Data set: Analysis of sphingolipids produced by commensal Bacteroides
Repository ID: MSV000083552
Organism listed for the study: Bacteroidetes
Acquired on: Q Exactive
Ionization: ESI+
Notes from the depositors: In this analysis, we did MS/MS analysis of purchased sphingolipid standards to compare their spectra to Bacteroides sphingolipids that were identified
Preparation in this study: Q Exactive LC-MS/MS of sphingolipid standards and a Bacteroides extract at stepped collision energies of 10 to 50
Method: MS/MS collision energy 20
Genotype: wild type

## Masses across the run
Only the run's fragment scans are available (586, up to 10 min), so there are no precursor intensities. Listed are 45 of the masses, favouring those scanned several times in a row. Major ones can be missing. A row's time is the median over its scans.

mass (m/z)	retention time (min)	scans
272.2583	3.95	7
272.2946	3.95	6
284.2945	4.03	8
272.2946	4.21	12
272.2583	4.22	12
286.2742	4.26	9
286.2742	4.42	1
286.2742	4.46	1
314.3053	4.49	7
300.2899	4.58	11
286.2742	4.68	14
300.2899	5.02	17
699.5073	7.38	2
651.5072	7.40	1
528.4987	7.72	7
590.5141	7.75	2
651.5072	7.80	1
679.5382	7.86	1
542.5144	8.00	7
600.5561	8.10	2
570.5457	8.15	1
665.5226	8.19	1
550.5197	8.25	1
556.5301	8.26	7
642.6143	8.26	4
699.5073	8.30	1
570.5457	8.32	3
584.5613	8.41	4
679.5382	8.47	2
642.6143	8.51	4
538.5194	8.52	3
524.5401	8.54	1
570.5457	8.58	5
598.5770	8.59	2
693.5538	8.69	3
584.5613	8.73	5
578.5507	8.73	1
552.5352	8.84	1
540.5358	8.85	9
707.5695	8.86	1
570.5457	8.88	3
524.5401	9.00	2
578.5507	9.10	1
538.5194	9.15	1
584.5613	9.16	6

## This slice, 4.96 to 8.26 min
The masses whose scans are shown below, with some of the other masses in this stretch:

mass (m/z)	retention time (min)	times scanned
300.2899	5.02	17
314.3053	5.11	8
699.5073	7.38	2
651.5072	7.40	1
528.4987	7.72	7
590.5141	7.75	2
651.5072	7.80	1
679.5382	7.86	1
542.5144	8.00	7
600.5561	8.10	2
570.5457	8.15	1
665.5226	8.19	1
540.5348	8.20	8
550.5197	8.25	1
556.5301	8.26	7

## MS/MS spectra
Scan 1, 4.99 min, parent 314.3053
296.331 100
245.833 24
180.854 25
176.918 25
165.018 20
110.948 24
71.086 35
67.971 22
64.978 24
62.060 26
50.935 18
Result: Tentative composition C19H40NO2+.

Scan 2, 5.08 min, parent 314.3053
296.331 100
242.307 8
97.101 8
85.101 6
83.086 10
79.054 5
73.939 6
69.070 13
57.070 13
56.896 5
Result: The ion is C19H40NO2+. Some main peaks are unassigned, so the spectrum may be mixed.

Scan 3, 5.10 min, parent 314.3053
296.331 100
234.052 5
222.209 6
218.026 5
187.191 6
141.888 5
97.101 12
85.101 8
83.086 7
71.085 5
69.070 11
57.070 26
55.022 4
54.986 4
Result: Tentative composition C19H40NO2+. A better scan would help confirm this. Some main peaks are unassigned, so the spectrum may be mixed.

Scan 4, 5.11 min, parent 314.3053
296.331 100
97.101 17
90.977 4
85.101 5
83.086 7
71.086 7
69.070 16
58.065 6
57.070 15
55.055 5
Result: The ion is C19H40NO2+. Some main peaks are unassigned, so the spectrum may be mixed.

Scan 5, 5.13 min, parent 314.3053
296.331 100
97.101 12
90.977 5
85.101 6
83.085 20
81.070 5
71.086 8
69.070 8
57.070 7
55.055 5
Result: The ion is C19H40NO2+. Some main peaks are unassigned, so the spectrum may be mixed.

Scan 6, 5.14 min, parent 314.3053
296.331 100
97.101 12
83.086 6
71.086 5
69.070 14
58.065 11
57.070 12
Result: The ion is C19H40NO2+. Some main peaks are unassigned, so the spectrum may be mixed.

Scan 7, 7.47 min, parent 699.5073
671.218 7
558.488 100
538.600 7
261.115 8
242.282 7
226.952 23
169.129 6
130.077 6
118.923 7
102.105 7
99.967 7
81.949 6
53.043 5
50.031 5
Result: Likely the lipid PE-Cer 36:4;O3 (C38H71N2O7P, [M+H]+). A better scan would help confirm this. Estimated probability 0.71.
Annotated peaks:
  558.488: C36H64NO3+

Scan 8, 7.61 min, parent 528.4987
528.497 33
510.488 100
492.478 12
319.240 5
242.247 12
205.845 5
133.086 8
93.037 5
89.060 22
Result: Ion C32H66NO4+, likely [M+H]+ of C32H65NO4; structure open. Estimated probability 0.99. Likely class: Sphingolipids.
Annotated peaks:
  528.497: C32H66NO4+ precursor
  510.488: C32H64NO3+
  492.478: C32H62NO2+
  242.247: C15H32NO+

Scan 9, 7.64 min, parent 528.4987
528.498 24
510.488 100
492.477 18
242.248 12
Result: Ion C32H66NO4+, likely [M+H]+ of C32H65NO4; structure open. Estimated probability 0.99.
Annotated peaks:
  528.498: C32H66NO4+ precursor
  510.488: C32H64NO3+
  492.477: C32H62NO2+
  242.248: C15H32NO+

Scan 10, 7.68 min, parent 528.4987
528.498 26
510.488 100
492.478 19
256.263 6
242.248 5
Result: Likely the lipid Cer 32:0;O3 (C32H65NO4, [M+H]+). Estimated probability 0.71.
Annotated peaks:
  528.498: C32H66NO4+ precursor
  510.488: C32H64NO3+
  492.478: C32H62NO2+
  256.263: C16H34NO+
  242.248: C15H32NO+

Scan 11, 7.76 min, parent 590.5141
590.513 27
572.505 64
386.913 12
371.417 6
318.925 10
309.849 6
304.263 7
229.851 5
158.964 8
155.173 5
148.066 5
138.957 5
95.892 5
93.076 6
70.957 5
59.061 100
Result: Tentative composition C37H68NO4+. A better scan would help confirm this. Some main peaks are unassigned, so the spectrum may be mixed.

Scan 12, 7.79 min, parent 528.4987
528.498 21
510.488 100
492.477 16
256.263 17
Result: Tentatively the lipid Cer 32:0;O3 (C32H65NO4, [M+H]+). Estimated probability 0.51.
Annotated peaks:
  528.498: C32H66NO4+ precursor
  510.488: C32H64NO3+
  492.477: C32H62NO2+
  256.263: C16H34NO+

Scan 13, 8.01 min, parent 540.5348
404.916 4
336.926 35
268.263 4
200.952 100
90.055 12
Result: Reads as inorganic or metal-containing ion. Estimated probability 0.80.

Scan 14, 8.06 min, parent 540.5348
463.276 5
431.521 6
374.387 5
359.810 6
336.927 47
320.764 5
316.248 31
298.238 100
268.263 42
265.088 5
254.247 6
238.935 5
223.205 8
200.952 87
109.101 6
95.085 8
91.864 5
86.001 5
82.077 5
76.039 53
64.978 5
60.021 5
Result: Reads as inorganic or metal-containing ion. A better scan would help confirm this. Estimated probability 0.78.

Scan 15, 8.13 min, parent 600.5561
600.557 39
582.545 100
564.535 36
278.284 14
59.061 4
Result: Likely the lipid Cer 36:0;O4 (C36H73NO5, [M+H]+). A better scan would help confirm this. Estimated probability 0.72.
Annotated peaks:
  600.557: C36H74NO5+ precursor
  582.545: C36H72NO4+
  564.535: C36H70NO3+
  278.284: C19H36N+

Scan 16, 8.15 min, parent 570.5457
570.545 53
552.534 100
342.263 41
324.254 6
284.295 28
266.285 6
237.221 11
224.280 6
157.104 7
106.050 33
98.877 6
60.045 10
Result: Likely the lipid Cer 35:0;O3 (C35H71NO4, [M+H]+). Estimated probability 0.74.
Annotated peaks:
  570.545: C35H72NO4+ precursor
  552.534: C35H70NO3+
  284.295: C18H38NO+
  266.285: C18H36N+
  237.221: C16H29O+
  106.050: C3H8NO3+
  60.045: C2H6NO+

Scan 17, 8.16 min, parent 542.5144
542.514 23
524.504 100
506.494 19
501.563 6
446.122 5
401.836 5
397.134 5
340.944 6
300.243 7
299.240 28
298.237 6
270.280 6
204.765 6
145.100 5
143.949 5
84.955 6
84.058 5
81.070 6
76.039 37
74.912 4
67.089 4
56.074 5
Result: Ion C33H68NO4+, likely [M+H]+ of C33H67NO4; structure open. Estimated probability 0.72.
Annotated peaks:
  542.514: C33H68NO4+ precursor
  524.504: C33H66NO3+
  506.494: C33H64NO2+
  298.237: C17H32NO3+
  270.280: C17H36NO+
  145.100: C11H13+
  81.070: C6H9+
  76.039: C2H6NO2+

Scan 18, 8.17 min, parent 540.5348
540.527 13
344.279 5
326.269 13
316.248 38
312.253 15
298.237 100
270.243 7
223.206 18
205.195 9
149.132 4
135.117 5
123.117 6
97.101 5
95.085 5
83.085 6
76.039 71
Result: Reads as inorganic or metal-containing ion. A better scan would help confirm this. Estimated probability 0.71.

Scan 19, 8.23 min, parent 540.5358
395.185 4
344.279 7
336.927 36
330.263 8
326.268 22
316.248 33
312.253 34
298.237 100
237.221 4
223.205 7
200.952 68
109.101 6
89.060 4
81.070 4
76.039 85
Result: Small ions: 109.101 C8H13+, 76.039 C2H6NO2+. No confident formula. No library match.

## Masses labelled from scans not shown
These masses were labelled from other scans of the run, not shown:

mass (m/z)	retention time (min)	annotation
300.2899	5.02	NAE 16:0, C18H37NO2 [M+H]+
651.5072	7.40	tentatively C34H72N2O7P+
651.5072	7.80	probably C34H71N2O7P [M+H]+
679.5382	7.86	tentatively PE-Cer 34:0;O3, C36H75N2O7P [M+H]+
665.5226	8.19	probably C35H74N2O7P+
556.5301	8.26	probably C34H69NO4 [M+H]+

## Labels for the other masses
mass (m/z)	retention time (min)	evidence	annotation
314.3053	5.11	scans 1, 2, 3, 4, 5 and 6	tentatively C19H40NO2+
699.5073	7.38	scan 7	likely PE-Cer 36:4;O3, C38H71N2O7P [M+H]+
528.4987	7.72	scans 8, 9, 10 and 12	likely Cer 32:0;O3, C32H65NO4 [M+H]+
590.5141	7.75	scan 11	tentatively C37H68NO4+ (the spectrum may be mixed)
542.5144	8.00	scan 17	probably C33H67NO4 [M+H]+
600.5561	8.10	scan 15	likely Cer 36:0;O4, C36H73NO5 [M+H]+
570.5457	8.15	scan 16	likely Cer 35:0;O3, C35H71NO4 [M+H]+
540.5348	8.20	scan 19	not assigned
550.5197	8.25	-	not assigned